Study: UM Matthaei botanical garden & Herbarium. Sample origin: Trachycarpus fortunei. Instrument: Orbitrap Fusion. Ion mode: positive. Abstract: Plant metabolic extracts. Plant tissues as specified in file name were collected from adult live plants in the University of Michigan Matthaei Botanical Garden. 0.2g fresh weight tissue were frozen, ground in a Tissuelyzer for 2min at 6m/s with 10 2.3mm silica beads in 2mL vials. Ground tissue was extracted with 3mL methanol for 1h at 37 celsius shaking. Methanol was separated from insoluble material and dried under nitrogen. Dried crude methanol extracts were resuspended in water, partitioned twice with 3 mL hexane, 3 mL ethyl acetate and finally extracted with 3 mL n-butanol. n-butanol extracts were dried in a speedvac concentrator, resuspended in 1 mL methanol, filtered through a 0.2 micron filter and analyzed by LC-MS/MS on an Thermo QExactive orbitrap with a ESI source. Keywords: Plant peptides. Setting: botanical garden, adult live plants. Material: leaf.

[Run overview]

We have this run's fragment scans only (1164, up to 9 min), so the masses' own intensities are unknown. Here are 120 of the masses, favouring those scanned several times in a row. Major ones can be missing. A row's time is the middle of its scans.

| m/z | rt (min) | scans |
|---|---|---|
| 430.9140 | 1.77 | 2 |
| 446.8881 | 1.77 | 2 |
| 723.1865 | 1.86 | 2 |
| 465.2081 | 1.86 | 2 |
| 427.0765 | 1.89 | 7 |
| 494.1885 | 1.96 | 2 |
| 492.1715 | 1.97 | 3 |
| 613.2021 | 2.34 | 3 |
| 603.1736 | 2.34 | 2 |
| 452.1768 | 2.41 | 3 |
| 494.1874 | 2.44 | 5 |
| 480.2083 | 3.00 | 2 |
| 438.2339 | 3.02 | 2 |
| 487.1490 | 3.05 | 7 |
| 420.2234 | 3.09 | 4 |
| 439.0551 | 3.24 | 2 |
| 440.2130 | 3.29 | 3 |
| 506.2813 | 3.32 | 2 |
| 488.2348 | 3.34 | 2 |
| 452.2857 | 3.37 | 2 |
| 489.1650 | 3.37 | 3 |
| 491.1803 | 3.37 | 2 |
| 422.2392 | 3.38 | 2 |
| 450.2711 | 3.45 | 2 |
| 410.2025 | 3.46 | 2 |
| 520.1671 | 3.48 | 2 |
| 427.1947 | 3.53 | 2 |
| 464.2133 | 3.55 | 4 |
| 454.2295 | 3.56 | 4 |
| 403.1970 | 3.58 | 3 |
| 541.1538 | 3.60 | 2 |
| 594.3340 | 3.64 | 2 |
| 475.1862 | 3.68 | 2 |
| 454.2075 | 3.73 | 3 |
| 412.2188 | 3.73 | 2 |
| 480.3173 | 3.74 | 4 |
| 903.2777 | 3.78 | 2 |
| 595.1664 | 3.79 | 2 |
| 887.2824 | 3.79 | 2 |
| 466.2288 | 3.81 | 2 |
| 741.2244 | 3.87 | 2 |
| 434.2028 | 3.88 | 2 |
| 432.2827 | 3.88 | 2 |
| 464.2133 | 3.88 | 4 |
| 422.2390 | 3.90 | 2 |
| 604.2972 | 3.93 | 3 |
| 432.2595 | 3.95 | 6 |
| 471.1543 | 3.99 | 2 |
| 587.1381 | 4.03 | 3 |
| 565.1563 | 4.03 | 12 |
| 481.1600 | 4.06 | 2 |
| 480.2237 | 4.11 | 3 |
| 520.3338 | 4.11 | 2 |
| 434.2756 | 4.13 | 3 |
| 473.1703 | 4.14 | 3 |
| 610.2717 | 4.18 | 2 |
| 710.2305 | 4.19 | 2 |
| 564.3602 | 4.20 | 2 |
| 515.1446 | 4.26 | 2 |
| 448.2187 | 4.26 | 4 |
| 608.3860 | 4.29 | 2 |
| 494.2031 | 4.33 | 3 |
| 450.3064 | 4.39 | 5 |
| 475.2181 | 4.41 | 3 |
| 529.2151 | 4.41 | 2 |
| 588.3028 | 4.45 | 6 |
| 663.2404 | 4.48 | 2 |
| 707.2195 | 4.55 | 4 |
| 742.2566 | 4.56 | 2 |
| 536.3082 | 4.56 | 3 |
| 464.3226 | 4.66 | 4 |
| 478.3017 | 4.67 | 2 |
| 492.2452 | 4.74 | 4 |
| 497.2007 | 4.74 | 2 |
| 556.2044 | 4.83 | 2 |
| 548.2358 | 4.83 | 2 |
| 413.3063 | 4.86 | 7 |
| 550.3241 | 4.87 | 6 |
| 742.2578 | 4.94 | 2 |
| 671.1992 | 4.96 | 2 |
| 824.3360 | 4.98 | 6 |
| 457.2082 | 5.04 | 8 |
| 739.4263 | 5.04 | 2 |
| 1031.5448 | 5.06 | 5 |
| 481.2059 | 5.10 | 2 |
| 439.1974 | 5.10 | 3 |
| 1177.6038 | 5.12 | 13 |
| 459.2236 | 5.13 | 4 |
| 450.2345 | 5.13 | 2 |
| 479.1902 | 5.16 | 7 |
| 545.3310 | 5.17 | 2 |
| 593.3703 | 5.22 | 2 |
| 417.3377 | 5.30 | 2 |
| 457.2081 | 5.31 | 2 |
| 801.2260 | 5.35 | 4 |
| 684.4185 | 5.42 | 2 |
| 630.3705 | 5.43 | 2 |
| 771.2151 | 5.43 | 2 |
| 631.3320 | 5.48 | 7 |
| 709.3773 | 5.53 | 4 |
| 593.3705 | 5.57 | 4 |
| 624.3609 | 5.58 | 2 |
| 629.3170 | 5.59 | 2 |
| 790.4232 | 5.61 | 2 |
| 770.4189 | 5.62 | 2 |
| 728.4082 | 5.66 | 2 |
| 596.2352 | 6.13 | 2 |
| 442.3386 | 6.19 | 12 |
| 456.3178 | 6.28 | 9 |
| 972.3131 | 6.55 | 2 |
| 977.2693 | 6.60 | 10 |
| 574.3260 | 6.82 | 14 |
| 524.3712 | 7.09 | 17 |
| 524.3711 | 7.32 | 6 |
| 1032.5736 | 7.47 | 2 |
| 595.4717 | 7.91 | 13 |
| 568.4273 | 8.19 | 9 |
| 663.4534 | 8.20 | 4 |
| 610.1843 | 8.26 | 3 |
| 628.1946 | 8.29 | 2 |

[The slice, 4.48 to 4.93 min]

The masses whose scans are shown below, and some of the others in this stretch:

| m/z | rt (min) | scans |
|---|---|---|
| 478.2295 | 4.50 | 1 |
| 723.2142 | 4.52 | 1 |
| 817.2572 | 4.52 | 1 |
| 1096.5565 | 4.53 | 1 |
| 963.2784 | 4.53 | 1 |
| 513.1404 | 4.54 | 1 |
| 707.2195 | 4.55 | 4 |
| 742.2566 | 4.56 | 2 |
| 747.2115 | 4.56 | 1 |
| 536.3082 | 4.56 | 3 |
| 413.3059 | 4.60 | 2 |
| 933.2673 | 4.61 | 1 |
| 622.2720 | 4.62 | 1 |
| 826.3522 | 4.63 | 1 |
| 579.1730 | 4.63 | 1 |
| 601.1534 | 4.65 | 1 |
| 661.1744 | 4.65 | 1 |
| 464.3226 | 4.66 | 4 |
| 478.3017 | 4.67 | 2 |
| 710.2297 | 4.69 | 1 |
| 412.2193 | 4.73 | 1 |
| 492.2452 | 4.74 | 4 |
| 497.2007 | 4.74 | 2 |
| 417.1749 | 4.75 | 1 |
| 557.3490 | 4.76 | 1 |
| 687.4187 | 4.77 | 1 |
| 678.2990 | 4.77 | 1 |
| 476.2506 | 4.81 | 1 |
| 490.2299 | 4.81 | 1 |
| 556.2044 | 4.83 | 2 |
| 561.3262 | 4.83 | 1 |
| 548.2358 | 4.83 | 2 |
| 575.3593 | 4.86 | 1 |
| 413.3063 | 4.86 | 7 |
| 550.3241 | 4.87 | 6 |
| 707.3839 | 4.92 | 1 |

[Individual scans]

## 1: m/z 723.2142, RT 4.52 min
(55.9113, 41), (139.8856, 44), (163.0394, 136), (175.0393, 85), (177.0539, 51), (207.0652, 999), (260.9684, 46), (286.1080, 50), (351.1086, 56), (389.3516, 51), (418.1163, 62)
Ion C33H39O18+, likely [M+H]+ of C33H38O18; structure open.
Peak formulas, by exact mass:
- m/z 351.1086 C17H19O8+
- m/z 207.0652 C11H11O4+
- m/z 177.0539 C10H9O3+
- m/z 175.0393 C10H7O3+
- m/z 163.0394 C9H7O3+
Structure candidates for C33H38O18 [M+H]+, most likely first:
- COc1cc(C=CC(=O)OCC2OC(Oc3ccc(C=CC(=O)OC4CC(O)(C(=O)O)CC(O)C4O)cc3O)C(O)C(O)C2O)cc(OC)c1O, p=0.22
- not listed, p=0.78

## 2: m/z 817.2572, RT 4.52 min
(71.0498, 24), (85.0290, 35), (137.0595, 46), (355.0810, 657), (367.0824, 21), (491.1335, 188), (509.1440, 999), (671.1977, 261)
Ion formula probably C39H45O19+. Another ion of the same compound would help confirm this.
Peak formulas, by exact mass:
- m/z 671.1977 C33H35O15+ (C6H10O4 lost)
- m/z 509.1440 C27H25O10+
- m/z 491.1335 C27H23O9+
- m/z 355.0810 C19H15O7+
- m/z 137.0595 C8H9O2+

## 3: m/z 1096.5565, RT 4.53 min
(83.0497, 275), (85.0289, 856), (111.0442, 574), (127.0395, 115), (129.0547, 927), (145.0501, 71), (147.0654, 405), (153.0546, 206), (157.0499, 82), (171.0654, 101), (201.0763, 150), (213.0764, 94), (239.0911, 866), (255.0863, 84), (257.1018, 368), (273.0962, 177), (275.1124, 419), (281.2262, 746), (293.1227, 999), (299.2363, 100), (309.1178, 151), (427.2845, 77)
Ion C51H86NO24+, likely [M+NH4]+ of C51H82O24; structure open.
Peak formulas, by exact mass:
- m/z 427.2845 C27H39O4+
- m/z 309.1178 C12H21O9+
- m/z 299.2363 C21H31O+
- m/z 293.1227 C12H21O8+
- m/z 281.2262 C21H29+
- m/z 275.1124 C12H19O7+
- m/z 273.0962 C12H17O7+
- m/z 257.1018 C12H17O6+
- m/z 255.0863 C12H15O6+
- m/z 239.0911 C12H15O5+
- m/z 213.0764 C10H13O5+
- m/z 201.0763 C9H13O5+
- m/z 171.0654 C8H11O4+
- m/z 157.0499 C7H9O4+
- m/z 153.0546 C8H9O3+
- m/z 147.0654 C6H11O4+
- m/z 145.0501 C6H9O4+
- m/z 129.0547 C6H9O3+
- m/z 127.0395 C6H7O3+
- m/z 111.0442 C6H7O2+
- m/z 85.0289 C4H5O2+
- m/z 83.0497 C5H7O+

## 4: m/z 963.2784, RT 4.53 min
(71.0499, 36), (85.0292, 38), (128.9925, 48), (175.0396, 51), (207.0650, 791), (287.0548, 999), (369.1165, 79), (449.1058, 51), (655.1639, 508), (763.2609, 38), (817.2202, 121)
Ion C44H51O24+, likely [M+H]+ of C44H50O24; structure open. Likely class: Flavonoids.
Peak formulas, by exact mass:
- m/z 817.2202 C38H41O20+ (C6H10O4 lost)
- m/z 655.1639 C32H31O15+
- m/z 287.0548 C15H11O6+
- m/z 207.0650 C11H11O4+
- m/z 175.0396 C10H7O3+
Structure candidates for C44H50O24 [M+H]+, most likely first:
- COc1cc(C=CC(=O)OCC2OC(Oc3cc(O)c4c(=O)c(OC5OC(CO)C(O)C(O)C5OC5OC(C)C(O)C(O)C5O)c(-c5ccc(O)cc5)oc4c3)C(O)C(O)C2O)cc(OC)c1O (in silico), p=0.07
- COc1cc(C=CC(=O)OCC2OC(OC3C(Oc4c(-c5ccc(O)cc5)oc5cc(OC6OC(C)C(O)C(O)C6O)cc(O)c5c4=O)OC(CO)C(O)C3O)C(O)C(O)C2O)cc(OC)c1O, p=0.05
- COc1cc(C=CC(=O)OC2C(OC3C(Oc4c(-c5ccc(O)cc5)oc5cc(OC6OC(C)C(O)C(O)C6O)cc(O)c5c4=O)OC(CO)C(O)C3O)OC(CO)C(O)C2O)cc(OC)c1O, p=0.04
- COc1cc(C=CC(=O)OCC2OC(Oc3cc(O)c4c(=O)c(OC5OC(COC6OC(C)C(O)C(O)C6O)C(O)C(O)C5O)c(-c5ccc(O)cc5)oc4c3)C(O)C(O)C2O)cc(OC)c1O (in silico), p=0.03
- not listed, p=0.81

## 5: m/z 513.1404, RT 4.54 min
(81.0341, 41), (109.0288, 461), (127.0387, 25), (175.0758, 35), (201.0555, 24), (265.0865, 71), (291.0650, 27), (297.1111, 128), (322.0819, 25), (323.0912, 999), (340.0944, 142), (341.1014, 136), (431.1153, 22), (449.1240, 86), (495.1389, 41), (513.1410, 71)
Ion formula probably C26H25O11+.
Peak formulas, by exact mass:
- m/z 513.1410 C26H25O11+ precursor
- m/z 449.1240 C25H21O8+ (CH2O2 + H2O lost)
- m/z 341.1014 C19H17O6+ (C7H8O5 lost)
- m/z 340.0944 C19H16O6+•
- m/z 323.0912 C19H15O5+ (C7H10O6 lost)
- m/z 297.1111 C18H17O4+
- m/z 265.0865 C17H13O3+
- m/z 109.0288 C6H5O2+
- m/z 81.0341 C5H5O+

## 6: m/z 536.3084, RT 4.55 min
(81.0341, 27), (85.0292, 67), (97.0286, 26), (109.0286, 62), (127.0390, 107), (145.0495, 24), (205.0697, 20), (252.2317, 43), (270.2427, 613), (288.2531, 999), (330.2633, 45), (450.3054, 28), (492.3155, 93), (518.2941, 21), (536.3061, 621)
Ion formula probably C25H46NO11+. This scan alone may not settle the call.
Peak formulas, by exact mass:
- m/z 536.3061 C25H46NO11+ precursor
- m/z 492.3155 C24H46NO9+ (CO2 lost)
- m/z 330.2633 C18H36NO4+
- m/z 288.2531 C16H34NO3+
- m/z 270.2427 C16H32NO2+
- m/z 252.2317 C16H30NO+
- m/z 127.0390 C6H7O3+
- m/z 109.0286 C6H5O2+
- m/z 85.0292 C4H5O2+

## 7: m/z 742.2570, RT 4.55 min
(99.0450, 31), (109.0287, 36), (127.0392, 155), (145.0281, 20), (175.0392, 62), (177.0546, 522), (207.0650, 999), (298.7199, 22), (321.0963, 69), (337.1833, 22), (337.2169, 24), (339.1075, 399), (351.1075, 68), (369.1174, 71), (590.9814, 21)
Tentatively COc1cc(C=CC(=O)OC2C(O)C(CO)OC(OC3(CO)OC(COC(=O)C=Cc4cc(OC)c(O)c(OC)c4)C(O)C3O)C2O)ccc1O or a related isomer (C33H40O18, [M+NH4]+). Likely class: Cinnamic acids and derivatives.
Peak formulas, by exact mass:
- m/z 369.1174 C17H21O9+
- m/z 351.1075 C17H19O8+
- m/z 339.1075 C16H19O8+
- m/z 321.0963 C16H17O7+
- m/z 207.0650 C11H11O4+
- m/z 177.0546 C10H9O3+
- m/z 175.0392 C10H7O3+
- m/z 127.0392 C6H7O3+

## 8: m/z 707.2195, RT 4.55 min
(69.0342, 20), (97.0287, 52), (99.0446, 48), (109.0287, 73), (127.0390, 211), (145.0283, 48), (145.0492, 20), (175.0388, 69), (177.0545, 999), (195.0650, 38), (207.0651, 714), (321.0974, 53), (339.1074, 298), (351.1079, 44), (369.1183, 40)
Comes out with scan 7, and together they fit one molecule, C33H40O18, as [M+NH4]+ there and [M+H-H2O]+ here. The ion is then C33H39O17+.
Peak formulas, by exact mass:
- m/z 369.1183 C17H21O9+
- m/z 351.1079 C17H19O8+
- m/z 339.1074 C16H19O8+
- m/z 321.0974 C16H17O7+
- m/z 207.0651 C11H11O4+
- m/z 177.0545 C10H9O3+
- m/z 175.0388 C10H7O3+
- m/z 145.0283 C9H5O2+
- m/z 127.0390 C6H7O3+
- m/z 109.0287 C6H5O2+
- m/z 99.0446 C5H7O2+
- m/z 97.0287 C5H5O2+
Structure candidates for C33H40O18 [M+H-H2O]+, most likely first:
- 2-Feruloyl-1-sinapoylgentiobiose, COc1cc(C=CC(=O)OC2C(OC(=O)C=Cc3cc(OC)c(O)c(OC)c3)OC(COC3OC(CO)C(O)C(O)C3O)C(O)C2O)ccc1O, p=0.08
- COc1cc(C=CC(=O)OC2C(O)C(CO)OC(OC3(CO)OC(COC(=O)C=Cc4cc(OC)c(O)c(OC)c4)C(O)C3O)C2O)ccc1O, p=0.06
- COc1cc(C=CC(=O)OCC2OC(CO)(OC3OC(CO)C(O)C(OC(=O)C=Cc4cc(OC)c(O)c(OC)c4)C3O)C(O)C2O)ccc1O, p=0.05
- Arillanin A, COc1cc(C=CC(=O)OC2C(O)C(CO)OC2(CO)OC2OC(COC(=O)C=Cc3cc(OC)c(O)c(OC)c3)C(O)C(O)C2O)ccc1O, p=0.03
- not listed, p=0.78

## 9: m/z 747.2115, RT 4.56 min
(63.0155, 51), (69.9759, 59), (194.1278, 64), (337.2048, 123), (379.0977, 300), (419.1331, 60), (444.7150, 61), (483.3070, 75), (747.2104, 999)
Appears at about the same time as scan 7, and the two masses fit one molecule, C33H40O18, as [M+NH4]+ there and [M+Na]+ here. That would make the ion C33H40NaO18+.
Peak formulas, by exact mass:
- m/z 747.2104 C33H40NaO18+ precursor
- m/z 379.0977 C25H15O4+
Structure candidates for C33H40O18 [M+Na]+, most likely first:
- COc1cc(C=CC(=O)OC2C(O)C(CO)OC2(COC(=O)C=Cc2cc(OC)c(O)c(OC)c2)OC2OC(CO)C(O)C(O)C2O)ccc1O, p=0.19
- Arillanin A, COc1cc(C=CC(=O)OC2C(O)C(CO)OC2(CO)OC2OC(COC(=O)C=Cc3cc(OC)c(O)c(OC)c3)C(O)C(O)C2O)ccc1O, p=0.10
- 2-Feruloyl-1-sinapoylgentiobiose, COc1cc(C=CC(=O)OC2C(OC(=O)C=Cc3cc(OC)c(O)c(OC)c3)OC(COC3OC(CO)C(O)C(O)C3O)C(O)C2O)ccc1O, p=0.10
- COc1cc(C=CC(=O)OC2C(O)C(CO)OC(OC3(CO)OC(COC(=O)C=Cc4cc(OC)c(O)c(OC)c4)C(O)C3O)C2O)ccc1O, p=0.06
- COc1cc(C=CC(=O)OCC2(OC3OC(CO)C(O)C(O)C3O)OC(CO)C(O)C2OC(=O)C=Cc2cc(OC)c(O)c(OC)c2)ccc1O, p=0.05
- not listed, p=0.50

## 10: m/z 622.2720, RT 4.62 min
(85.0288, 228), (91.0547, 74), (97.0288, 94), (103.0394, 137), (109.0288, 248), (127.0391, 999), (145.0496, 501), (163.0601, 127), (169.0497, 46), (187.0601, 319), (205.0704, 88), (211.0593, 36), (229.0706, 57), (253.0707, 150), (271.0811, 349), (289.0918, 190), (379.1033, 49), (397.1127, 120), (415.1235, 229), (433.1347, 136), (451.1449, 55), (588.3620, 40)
Ion C27H44NO15+, likely [M+NH4]+ of C27H40O15; structure open.
Peak formulas, by exact mass:
- m/z 451.1449 C18H27O13+ (C9H17NO2 lost)
- m/z 433.1347 C18H25O12+ (C9H19NO3 lost)
- m/z 415.1235 C18H23O11+
- m/z 289.0918 C12H17O8+
- m/z 271.0811 C12H15O7+
- m/z 253.0707 C12H13O6+
- m/z 229.0706 C10H13O6+
- m/z 205.0704 C8H13O6+
- m/z 187.0601 C8H11O5+
- m/z 169.0497 C8H9O4+
- m/z 163.0601 C6H11O5+
- m/z 145.0496 C6H9O4+
- m/z 127.0391 C6H7O3+
- m/z 109.0288 C6H5O2+
- m/z 103.0394 C4H7O3+
- m/z 97.0288 C5H5O2+
- m/z 91.0547 C7H7+
- m/z 85.0288 C4H5O2+

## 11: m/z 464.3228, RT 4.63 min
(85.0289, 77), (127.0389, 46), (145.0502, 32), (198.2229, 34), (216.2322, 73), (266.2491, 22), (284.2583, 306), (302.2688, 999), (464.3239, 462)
Ion C23H46NO8+, likely [M+H]+ of C23H45NO8; structure open.
Peak formulas, by exact mass:
- m/z 464.3239 C23H46NO8+ precursor
- m/z 302.2688 C17H36NO3+ (C6H10O5 lost)
- m/z 284.2583 C17H34NO2+ (C6H12O6 lost)
- m/z 216.2322 C13H30NO+
- m/z 127.0389 C6H7O3+
- m/z 85.0289 C4H5O2+

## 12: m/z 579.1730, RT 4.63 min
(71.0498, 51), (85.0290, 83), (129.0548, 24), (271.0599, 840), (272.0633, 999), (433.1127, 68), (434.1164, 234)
Tentatively Isorhoifolin, CC1OC(OCC2OC(Oc3cc(O)c4c(=O)cc(-c5ccc(O)cc5)oc4c3)C(O)C(O)C2O)C(O)C(O)C1O or a related isomer (C27H30O14, [M+H]+).
Peak formulas, by exact mass:
- m/z 433.1127 C21H21O10+ (C6H10O4 lost)
- m/z 271.0599 C15H11O5+
- m/z 85.0290 C4H5O2+
- m/z 71.0498 C4H7O+

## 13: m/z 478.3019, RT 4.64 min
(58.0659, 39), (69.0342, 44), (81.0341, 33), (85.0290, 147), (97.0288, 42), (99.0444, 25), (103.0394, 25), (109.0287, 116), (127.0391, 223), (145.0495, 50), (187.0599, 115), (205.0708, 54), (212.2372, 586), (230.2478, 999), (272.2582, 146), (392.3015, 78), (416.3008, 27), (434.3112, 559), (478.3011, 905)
The ion is C23H44NO9+. This scan alone may not settle the call.
Peak formulas, by exact mass:
- m/z 478.3011 C23H44NO9+ precursor
- m/z 434.3112 C22H44NO7+ (CO2 lost)
- m/z 392.3015 C20H42NO6+ (C3H2O3 lost)
- m/z 272.2582 C16H34NO2+
- m/z 230.2478 C14H32NO+
- m/z 212.2372 C14H30N+
- m/z 205.0708 C8H13O6+
- m/z 187.0599 C8H11O5+
- m/z 145.0495 C6H9O4+
- m/z 127.0391 C6H7O3+
- m/z 109.0287 C6H5O2+
- m/z 97.0288 C5H5O2+
- m/z 85.0290 C4H5O2+
- m/z 69.0342 C4H5O+

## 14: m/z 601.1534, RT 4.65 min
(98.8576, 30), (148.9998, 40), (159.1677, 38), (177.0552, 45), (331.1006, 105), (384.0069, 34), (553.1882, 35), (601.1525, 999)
Elutes with scan 12, and together they fit one molecule, C27H30O14, as [M+H]+ there and [M+Na]+ here. So this ion is probably C27H30NaO14+.
Peak formulas, by exact mass:
- m/z 601.1525 C27H30NaO14+ precursor
- m/z 331.1006 C12H20NaO9+
- m/z 177.0552 C10H9O3+
Structure candidates for C27H30O14 [M+Na]+, most likely first:
- CC1OC(OCC2OC(Oc3c(-c4ccccc4)oc4cc(O)cc(O)c4c3=O)C(O)C(O)C2O)C(O)C(O)C1O, p=0.11
- CC1OC(OCC2OC(Oc3cc(O)c4c(=O)c(O)c(-c5ccccc5)oc4c3)C(O)C(O)C2O)C(O)C(O)C1O, p=0.08
- CC1OC(OC2C(Oc3ccc(-c4coc5cc(O)cc(O)c5c4=O)cc3)OC(CO)C(O)C2O)C(O)C(O)C1O, p=0.04
- Galangin 3-[galactosyl-(1->4)-rhamnoside], CC1OC(Oc2c(-c3ccccc3)oc3cc(O)cc(O)c3c2=O)C(O)C(O)C1OC1OC(CO)C(O)C(O)C1O, p=0.03
- not listed, p=0.74

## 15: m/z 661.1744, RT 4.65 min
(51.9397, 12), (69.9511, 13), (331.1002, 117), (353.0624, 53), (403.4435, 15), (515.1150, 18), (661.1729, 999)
Ion C29H34NaO16+, likely [M+Na]+ of C29H34O16; structure open. Likely class: Flavonoids.
Peak formulas, by exact mass:
- m/z 661.1729 C29H34NaO16+ precursor
- m/z 515.1150 C23H24NaO12+ (C6H10O4 lost)
- m/z 353.0624 C17H14NaO7+
- m/z 331.1002 C12H20NaO9+
Structure candidates for C29H34O16 [M+Na]+, most likely first:
- Ombuoside, COc1cc(O)c2c(=O)c(OC3OC(COC4OC(C)C(O)C(O)C4O)C(O)C(O)C3O)c(-c3ccc(OC)c(O)c3)oc2c1, p=0.13
- Rhamnazin 3-rutinoside, COc1cc(O)c2c(=O)c(OC3OC(COC4OC(C)C(O)C(O)C4O)C(O)C(O)C3O)c(-c3ccc(O)c(OC)c3)oc2c1, p=0.07
- not listed, p=0.80

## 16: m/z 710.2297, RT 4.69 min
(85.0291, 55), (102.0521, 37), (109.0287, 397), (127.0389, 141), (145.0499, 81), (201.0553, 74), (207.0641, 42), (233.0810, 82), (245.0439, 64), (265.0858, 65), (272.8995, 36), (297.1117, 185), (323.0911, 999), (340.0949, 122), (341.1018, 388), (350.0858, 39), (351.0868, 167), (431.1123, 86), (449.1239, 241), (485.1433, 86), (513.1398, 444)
Ion C32H40NO17+, likely [M+NH4]+ of C32H36O17; structure open. Likely class: Lignan glycosides.
Peak formulas, by exact mass:
- m/z 513.1398 C26H25O11+ (C6H15NO6 lost)
- m/z 485.1433 C25H25O10+
- m/z 351.0868 C20H15O6+
- m/z 341.1018 C19H17O6+
- m/z 340.0949 C19H16O6+•
- m/z 323.0911 C19H15O5+
- m/z 297.1117 C18H17O4+
- m/z 265.0858 C17H13O3+
- m/z 245.0439 C13H9O5+
- m/z 233.0810 C13H13O4+
- m/z 201.0553 C12H9O3+
- m/z 145.0499 C6H9O4+
- m/z 127.0389 C6H7O3+
- m/z 109.0287 C6H5O2+
- m/z 85.0291 C4H5O2+

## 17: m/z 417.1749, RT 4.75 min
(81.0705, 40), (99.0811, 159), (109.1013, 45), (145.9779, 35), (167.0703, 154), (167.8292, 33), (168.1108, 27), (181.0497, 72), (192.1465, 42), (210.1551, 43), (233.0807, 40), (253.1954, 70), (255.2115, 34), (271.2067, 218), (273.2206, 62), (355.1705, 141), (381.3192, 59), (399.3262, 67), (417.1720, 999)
Low-mass fragments fit 109.1013 C8H13+, 99.0811 C6H11O+, 81.0705 C6H9+.

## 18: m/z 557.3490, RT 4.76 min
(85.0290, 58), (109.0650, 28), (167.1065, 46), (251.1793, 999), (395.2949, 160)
Ion formula probably C33H49O7+. Likely class: Steroids and steroid derivatives.
Peak formulas, by exact mass:
- m/z 395.2949 C27H39O2+ (C6H10O5 lost)
- m/z 251.1793 C19H23+
- m/z 167.1065 C10H15O2+
- m/z 85.0290 C4H5O2+

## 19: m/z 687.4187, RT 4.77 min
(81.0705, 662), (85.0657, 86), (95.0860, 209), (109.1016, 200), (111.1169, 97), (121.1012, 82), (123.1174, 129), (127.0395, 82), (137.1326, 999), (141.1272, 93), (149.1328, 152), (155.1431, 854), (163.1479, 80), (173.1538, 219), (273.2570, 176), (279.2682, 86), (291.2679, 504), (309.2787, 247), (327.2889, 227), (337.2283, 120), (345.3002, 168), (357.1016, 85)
Ion formula probably C32H63O15+. This scan alone may not settle the call.
Peak formulas, by exact mass:
- m/z 357.1016 C12H21O12+
- m/z 345.3002 C20H41O4+
- m/z 327.2889 C20H39O3+
- m/z 309.2787 C20H37O2+
- m/z 291.2679 C20H35O+
- m/z 279.2682 C19H35O+
- m/z 273.2570 C20H33+
- m/z 173.1538 C10H21O2+
- m/z 163.1479 C12H19+
- m/z 155.1431 C10H19O+
- m/z 149.1328 C11H17+
- m/z 141.1272 C9H17O+
- m/z 137.1326 C10H17+
- m/z 127.0395 C6H7O3+
- m/z 123.1174 C9H15+
- m/z 121.1012 C9H13+
- m/z 111.1169 C8H15+
- m/z 109.1016 C8H13+
- m/z 95.0860 C7H11+
- m/z 85.0657 C5H9O+
- m/z 81.0705 C6H9+

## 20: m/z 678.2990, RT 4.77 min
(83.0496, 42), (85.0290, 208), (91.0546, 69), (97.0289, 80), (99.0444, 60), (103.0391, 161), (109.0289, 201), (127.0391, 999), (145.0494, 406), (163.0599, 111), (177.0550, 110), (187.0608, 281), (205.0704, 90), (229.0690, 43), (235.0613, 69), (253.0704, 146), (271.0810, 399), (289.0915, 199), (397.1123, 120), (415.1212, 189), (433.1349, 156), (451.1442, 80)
Candidate ion formulas, none certain: C30H48NO16+, score 0.71. If right, neutral C30H44O16, [M+NH4]+. If C30H48NO16+: assigned product ions: 451.1442 C18H27O13+, 433.1349 C18H25O12+, 397.1123 C18H21O10+, 289.0915 C12H17O8+, 271.0810 C12H15O7+, 253.0704 C12H13O6+, 235.0613 C12H11O5+, 205.0704 C8H13O6+, 187.0608 C8H11O5+, 177.0550 C10H9O3+, 163.0599 C6H11O5+, 145.0494 C6H9O4+, 127.0391 C6H7O3+, 109.0289 C6H5O2+, 103.0391 C4H7O3+, 99.0444 C5H7O2+, 97.0289 C5H5O2+, 91.0546 C7H7+, 85.0290 C4H5O2+, 83.0496 C5H7O+.

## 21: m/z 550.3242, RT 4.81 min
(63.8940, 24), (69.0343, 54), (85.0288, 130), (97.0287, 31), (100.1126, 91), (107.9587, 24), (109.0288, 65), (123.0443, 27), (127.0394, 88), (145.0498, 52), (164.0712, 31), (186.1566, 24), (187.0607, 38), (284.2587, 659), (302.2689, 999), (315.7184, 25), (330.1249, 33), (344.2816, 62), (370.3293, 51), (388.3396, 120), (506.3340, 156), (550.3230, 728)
Ion C26H48NO11+, likely [M+H]+ of C26H47NO11; structure open.
Peak formulas, by exact mass:
- m/z 550.3230 C26H48NO11+ precursor
- m/z 506.3340 C25H48NO9+ (CO2 lost)
- m/z 344.2816 C19H38NO4+
- m/z 302.2689 C17H36NO3+
- m/z 284.2587 C17H34NO2+
- m/z 145.0498 C6H9O4+
- m/z 127.0394 C6H7O3+
- m/z 109.0288 C6H5O2+
- m/z 100.1126 C6H14N+
- m/z 85.0288 C4H5O2+
- m/z 69.0343 C4H5O+

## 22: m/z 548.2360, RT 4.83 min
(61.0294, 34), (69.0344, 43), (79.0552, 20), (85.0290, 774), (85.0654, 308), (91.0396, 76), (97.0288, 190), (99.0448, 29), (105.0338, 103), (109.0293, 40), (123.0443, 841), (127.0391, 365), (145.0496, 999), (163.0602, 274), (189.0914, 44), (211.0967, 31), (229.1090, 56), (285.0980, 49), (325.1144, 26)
Ion C24H38NO13+, likely [M+NH4]+ of C24H34O13; structure open. Likely class: Fatty Acyls.
Peak formulas, by exact mass:
- m/z 285.0980 C13H17O7+
- m/z 189.0914 C12H13O2+
- m/z 163.0602 C6H11O5+
- m/z 145.0496 C6H9O4+
- m/z 127.0391 C6H7O3+
- m/z 123.0443 C7H7O2+
- m/z 105.0338 C7H5O+
- m/z 97.0288 C5H5O2+
- m/z 91.0396 C3H7O3+
- m/z 85.0654 C5H9O+
- m/z 85.0290 C4H5O2+
- m/z 69.0344 C4H5O+

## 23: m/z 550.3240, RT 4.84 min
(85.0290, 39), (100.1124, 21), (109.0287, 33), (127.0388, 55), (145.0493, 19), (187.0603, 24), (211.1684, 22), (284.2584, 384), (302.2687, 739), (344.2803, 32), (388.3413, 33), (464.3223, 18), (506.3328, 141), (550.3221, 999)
Ion C26H48NO11+, likely [M+H]+ of C26H47NO11; structure open.
Peak formulas, by exact mass:
- m/z 550.3221 C26H48NO11+ precursor
- m/z 506.3328 C25H48NO9+ (CO2 lost)
- m/z 388.3413 C22H46NO4+ (C4H2O7 lost)
- m/z 344.2803 C19H38NO4+
- m/z 302.2687 C17H36NO3+
- m/z 284.2584 C17H34NO2+
- m/z 127.0388 C6H7O3+
- m/z 109.0287 C6H5O2+
- m/z 85.0290 C4H5O2+

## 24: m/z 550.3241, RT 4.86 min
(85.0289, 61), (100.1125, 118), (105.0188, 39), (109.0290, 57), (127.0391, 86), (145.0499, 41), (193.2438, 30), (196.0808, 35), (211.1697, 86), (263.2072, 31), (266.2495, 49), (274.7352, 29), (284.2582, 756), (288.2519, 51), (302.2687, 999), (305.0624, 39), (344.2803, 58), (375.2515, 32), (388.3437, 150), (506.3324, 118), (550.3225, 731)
Ion C26H48NO11+, likely [M+H]+ of C26H47NO11; structure open.
Peak formulas, by exact mass:
- m/z 550.3225 C26H48NO11+ precursor
- m/z 506.3324 C25H48NO9+ (CO2 lost)
- m/z 388.3437 C22H46NO4+ (C4H2O7 lost)
- m/z 344.2803 C19H38NO4+
- m/z 302.2687 C17H36NO3+
- m/z 284.2582 C17H34NO2+
- m/z 211.1697 C13H23O2+
- m/z 145.0499 C6H9O4+
- m/z 127.0391 C6H7O3+
- m/z 109.0290 C6H5O2+
- m/z 100.1125 C6H14N+
- m/z 85.0289 C4H5O2+

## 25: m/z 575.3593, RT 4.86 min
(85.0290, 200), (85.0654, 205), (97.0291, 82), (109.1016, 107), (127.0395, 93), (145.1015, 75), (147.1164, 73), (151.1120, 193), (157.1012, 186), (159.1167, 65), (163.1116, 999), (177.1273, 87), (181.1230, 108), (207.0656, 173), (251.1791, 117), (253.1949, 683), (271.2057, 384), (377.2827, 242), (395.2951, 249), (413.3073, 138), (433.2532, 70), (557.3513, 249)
The ion is C33H51O8+.
Peak formulas, by exact mass:
- m/z 413.3073 C27H41O3+ (C6H10O5 lost)
- m/z 395.2951 C27H39O2+ (C6H12O6 lost)
- m/z 377.2827 C27H37O+ (C6H14O7 lost)
- m/z 271.2057 C19H27O+
- m/z 253.1949 C19H25+
- m/z 251.1791 C19H23+
- m/z 207.0656 C11H11O4+
- m/z 181.1230 C11H17O2+
- m/z 177.1273 C12H17O+
- m/z 163.1116 C11H15O+
- m/z 159.1167 C12H15+
- m/z 157.1012 C12H13+
- m/z 151.1120 C10H15O+
- m/z 147.1164 C11H15+
- m/z 145.1015 C11H13+
- m/z 127.0395 C6H7O3+
- m/z 109.1016 C8H13+
- m/z 97.0291 C5H5O2+
- m/z 85.0654 C5H9O+
- m/z 85.0290 C4H5O2+

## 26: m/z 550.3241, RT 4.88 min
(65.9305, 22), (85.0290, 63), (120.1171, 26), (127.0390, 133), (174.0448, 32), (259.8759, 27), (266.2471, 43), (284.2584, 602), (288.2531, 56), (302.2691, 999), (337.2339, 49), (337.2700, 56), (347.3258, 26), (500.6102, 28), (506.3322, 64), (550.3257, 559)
Ion C26H48NO11+, likely [M+H]+ of C26H47NO11; structure open.
Peak formulas, by exact mass:
- m/z 550.3257 C26H48NO11+ precursor
- m/z 506.3322 C25H48NO9+ (CO2 lost)
- m/z 302.2691 C17H36NO3+
- m/z 288.2531 C16H34NO3+
- m/z 284.2584 C17H34NO2+
- m/z 266.2471 C17H32NO+
- m/z 127.0390 C6H7O3+
- m/z 85.0290 C4H5O2+

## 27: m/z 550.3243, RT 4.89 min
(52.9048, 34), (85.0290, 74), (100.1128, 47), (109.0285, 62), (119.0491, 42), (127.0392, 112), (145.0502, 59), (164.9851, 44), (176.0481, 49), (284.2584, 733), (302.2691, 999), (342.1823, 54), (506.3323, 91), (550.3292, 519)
Low-mass fragments fit 127.0392 C6H7O3+, 109.0285 C6H5O2+, 85.0290 C4H5O2+.

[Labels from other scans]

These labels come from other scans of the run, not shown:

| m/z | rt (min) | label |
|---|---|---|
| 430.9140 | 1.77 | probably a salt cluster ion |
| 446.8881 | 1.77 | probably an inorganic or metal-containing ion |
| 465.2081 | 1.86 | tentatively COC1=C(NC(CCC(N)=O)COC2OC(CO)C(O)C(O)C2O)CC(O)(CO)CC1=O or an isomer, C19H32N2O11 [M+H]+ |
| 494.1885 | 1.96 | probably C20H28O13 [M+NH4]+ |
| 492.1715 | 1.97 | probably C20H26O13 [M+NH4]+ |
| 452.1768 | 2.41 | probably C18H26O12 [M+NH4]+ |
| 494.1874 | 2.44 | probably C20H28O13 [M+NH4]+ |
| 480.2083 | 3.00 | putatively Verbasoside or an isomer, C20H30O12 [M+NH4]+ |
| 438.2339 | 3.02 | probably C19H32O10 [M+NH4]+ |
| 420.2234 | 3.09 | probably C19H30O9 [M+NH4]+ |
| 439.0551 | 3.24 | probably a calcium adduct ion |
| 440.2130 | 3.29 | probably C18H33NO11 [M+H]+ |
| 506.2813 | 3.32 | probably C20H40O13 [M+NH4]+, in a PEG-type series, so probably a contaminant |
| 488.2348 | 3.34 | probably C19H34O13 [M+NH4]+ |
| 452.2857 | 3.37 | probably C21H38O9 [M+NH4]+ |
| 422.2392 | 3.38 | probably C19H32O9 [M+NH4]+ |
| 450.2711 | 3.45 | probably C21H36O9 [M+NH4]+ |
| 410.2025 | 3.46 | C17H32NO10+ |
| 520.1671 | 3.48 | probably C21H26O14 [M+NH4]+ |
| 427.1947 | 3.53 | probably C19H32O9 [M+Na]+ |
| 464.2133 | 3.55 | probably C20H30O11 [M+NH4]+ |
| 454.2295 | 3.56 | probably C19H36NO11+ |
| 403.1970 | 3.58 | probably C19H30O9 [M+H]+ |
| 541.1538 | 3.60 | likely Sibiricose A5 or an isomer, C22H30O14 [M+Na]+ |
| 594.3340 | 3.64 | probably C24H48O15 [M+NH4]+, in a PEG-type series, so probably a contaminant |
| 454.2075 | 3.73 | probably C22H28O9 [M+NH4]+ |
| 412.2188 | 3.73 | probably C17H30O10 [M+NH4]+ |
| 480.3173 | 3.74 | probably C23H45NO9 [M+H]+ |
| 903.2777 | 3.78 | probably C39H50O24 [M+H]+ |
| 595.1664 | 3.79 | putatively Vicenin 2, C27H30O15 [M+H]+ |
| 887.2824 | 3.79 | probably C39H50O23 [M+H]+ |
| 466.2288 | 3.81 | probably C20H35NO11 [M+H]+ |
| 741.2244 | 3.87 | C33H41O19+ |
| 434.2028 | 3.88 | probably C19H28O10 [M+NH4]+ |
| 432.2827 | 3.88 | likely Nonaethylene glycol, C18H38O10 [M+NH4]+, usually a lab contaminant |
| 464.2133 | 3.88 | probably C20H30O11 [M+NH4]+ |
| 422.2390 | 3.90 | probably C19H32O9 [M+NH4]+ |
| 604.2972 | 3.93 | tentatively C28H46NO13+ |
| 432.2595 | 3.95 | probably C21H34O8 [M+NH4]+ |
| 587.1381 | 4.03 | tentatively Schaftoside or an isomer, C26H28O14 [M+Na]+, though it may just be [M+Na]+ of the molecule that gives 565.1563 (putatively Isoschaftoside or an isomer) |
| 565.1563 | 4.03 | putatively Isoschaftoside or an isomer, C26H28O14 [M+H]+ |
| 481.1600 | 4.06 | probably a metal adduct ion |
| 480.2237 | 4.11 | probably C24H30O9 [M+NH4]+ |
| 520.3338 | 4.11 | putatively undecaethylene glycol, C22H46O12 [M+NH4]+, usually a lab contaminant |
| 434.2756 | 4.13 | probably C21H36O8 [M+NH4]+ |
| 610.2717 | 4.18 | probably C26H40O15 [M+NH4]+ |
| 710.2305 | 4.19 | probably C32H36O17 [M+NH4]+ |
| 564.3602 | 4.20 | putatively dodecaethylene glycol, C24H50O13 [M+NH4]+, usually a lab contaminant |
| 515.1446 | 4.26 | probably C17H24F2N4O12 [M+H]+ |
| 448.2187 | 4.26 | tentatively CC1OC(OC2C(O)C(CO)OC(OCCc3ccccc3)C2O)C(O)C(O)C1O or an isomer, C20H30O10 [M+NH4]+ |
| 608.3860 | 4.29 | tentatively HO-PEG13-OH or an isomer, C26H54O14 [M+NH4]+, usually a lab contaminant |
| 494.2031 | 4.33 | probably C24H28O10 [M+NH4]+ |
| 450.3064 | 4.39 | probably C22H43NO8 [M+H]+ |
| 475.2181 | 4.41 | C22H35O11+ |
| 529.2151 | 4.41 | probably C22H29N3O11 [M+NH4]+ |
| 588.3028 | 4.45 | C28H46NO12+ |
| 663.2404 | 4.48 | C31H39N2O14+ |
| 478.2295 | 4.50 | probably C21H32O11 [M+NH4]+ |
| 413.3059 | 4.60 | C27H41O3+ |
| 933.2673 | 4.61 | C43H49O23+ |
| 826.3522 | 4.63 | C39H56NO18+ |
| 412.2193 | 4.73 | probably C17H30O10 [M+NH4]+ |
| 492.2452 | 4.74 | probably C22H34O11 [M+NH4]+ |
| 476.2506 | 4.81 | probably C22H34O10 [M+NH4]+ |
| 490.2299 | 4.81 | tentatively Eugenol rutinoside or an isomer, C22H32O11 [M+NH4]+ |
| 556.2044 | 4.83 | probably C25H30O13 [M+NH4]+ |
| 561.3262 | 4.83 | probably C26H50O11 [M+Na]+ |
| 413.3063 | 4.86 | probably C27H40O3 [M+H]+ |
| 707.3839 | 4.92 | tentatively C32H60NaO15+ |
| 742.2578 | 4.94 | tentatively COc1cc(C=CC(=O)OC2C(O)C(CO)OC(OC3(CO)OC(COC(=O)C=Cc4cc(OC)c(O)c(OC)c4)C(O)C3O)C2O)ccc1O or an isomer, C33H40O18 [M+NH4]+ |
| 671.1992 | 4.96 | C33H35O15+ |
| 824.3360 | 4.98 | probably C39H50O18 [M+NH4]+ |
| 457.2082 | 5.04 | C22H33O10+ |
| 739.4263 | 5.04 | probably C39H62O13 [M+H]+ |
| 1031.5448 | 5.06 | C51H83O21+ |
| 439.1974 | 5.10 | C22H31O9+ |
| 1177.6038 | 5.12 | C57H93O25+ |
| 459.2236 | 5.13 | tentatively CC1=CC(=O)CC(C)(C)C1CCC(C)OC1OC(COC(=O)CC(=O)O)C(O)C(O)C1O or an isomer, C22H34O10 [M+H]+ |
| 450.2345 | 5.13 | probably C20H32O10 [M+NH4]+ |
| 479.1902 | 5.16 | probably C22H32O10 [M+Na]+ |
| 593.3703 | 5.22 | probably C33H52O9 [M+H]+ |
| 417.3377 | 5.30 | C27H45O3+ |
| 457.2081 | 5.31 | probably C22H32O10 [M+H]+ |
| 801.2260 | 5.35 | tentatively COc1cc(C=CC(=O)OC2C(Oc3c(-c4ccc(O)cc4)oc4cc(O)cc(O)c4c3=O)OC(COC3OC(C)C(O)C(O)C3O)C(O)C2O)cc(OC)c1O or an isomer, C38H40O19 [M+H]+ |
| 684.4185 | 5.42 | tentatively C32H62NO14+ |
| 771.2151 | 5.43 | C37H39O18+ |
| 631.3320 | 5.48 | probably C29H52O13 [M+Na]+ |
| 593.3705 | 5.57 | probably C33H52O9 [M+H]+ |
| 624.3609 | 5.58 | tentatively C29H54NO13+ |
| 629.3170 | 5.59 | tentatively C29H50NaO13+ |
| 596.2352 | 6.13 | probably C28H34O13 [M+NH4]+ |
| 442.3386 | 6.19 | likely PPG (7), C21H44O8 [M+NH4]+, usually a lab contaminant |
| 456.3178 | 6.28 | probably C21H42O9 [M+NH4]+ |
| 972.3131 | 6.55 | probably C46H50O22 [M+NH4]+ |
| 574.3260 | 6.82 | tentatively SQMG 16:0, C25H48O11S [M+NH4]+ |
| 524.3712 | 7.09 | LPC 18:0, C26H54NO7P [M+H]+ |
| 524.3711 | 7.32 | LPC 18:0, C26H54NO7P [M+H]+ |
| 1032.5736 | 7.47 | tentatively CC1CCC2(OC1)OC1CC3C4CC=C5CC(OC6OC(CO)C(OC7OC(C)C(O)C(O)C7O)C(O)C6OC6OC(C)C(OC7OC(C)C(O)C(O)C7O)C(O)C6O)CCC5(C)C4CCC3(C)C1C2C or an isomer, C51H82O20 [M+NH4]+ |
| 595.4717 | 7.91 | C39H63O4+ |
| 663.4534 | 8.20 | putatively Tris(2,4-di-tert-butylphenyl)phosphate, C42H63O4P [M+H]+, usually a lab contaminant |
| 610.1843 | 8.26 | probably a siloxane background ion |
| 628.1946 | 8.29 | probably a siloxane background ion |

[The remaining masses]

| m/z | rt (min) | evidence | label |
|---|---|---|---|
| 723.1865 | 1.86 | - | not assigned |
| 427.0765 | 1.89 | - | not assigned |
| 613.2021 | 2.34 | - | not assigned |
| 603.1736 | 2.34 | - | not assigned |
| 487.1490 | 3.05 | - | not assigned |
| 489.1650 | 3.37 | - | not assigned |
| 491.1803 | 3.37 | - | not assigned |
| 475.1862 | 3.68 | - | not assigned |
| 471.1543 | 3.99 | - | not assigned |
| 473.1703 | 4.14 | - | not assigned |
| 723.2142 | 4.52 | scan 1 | probably C33H38O18 [M+H]+ |
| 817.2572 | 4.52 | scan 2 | tentatively C39H45O19+ |
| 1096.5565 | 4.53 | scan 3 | probably C51H82O24 [M+NH4]+ |
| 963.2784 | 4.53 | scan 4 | probably C44H50O24 [M+H]+ |
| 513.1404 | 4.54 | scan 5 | tentatively C26H25O11+ |
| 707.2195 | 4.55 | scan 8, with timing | probably [M+H-H2O]+ of the molecule that gives 742.2566 (C33H40O18) |
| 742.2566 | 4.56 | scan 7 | tentatively COc1cc(C=CC(=O)OC2C(O)C(CO)OC(OC3(CO)OC(COC(=O)C=Cc4cc(OC)c(O)c(OC)c4)C(O)C3O)C2O)ccc1O or an isomer, C33H40O18 [M+NH4]+ |
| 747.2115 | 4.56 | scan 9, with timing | probably [M+Na]+ of the molecule that gives 742.2566 (C33H40O18) |
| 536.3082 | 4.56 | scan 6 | tentatively C25H46NO11+ |
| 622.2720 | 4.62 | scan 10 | probably C27H40O15 [M+NH4]+ |
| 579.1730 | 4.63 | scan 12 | tentatively Isorhoifolin or an isomer, C27H30O14 [M+H]+ |
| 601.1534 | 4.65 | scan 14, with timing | probably [M+Na]+ of the molecule that gives 579.1730 (tentatively Isorhoifolin or an isomer) |
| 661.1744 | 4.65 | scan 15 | probably C29H34O16 [M+Na]+ |
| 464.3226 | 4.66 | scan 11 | probably C23H45NO8 [M+H]+ |
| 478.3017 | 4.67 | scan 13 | probably C23H44NO9+ |
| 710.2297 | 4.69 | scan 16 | probably C32H36O17 [M+NH4]+ |
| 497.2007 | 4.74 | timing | probably [M+Na]+ of the molecule that gives 492.2452 (C22H34O11) |
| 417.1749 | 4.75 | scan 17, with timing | probably [M+Na]+ of the molecule that gives 412.2193 (C17H30O10) |
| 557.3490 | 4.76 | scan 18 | tentatively C33H49O7+ |
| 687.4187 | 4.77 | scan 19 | tentatively C32H63O15+ |
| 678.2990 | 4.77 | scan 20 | not assigned |
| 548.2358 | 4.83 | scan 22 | probably C24H34O13 [M+NH4]+ |
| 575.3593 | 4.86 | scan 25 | C33H51O8+ |
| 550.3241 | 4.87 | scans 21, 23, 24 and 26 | probably C26H47NO11 [M+H]+ |
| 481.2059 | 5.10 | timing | probably [M+Na]+ of the molecule that gives 459.2236 (C22H34O10) |
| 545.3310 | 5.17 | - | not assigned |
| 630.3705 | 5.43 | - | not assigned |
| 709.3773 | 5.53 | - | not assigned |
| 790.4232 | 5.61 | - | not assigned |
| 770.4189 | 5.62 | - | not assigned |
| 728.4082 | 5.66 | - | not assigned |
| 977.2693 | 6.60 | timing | probably [M+Na]+ of the molecule that gives 972.3131 (C46H50O22) |
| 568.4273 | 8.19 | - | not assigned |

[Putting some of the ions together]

- At 4.56 min, 3 masses probably come from one molecule, tentatively COc1cc(C=CC(=O)OC2C(O)C(CO)OC(OC3(CO)OC(COC(=O)C=Cc4cc(OC)c(O)c(OC)c4)C(O)C3O)C2O)ccc1O or an isomer (C33H40O18): 742.2566 [M+NH4]+, 747.2115 [M+Na]+ and 707.2195 [M+H-H2O]+.
- At 4.63 min, 2 masses probably come from one molecule, tentatively Isorhoifolin or an isomer (C27H30O14): 579.1730 [M+H]+ and 601.1534 [M+Na]+.
- At 4.73 min, 2 masses probably come from one molecule, C17H30O10: 412.2193 [M+NH4]+ and 417.1749 [M+Na]+.
- At 4.74 min, 2 masses probably come from one molecule, C22H34O11: 492.2452 [M+NH4]+ and 497.2007 [M+Na]+.
- At 5.13 min, 2 masses probably come from one molecule, tentatively CC1=CC(=O)CC(C)(C)C1CCC(C)OC1OC(COC(=O)CC(=O)O)C(O)C(O)C1O or an isomer (C22H34O10): 459.2236 [M+H]+ and 481.2059 [M+Na]+.
- At 6.55 min, 2 masses probably come from one molecule, C46H50O22: 972.3131 [M+NH4]+ and 977.2693 [M+Na]+.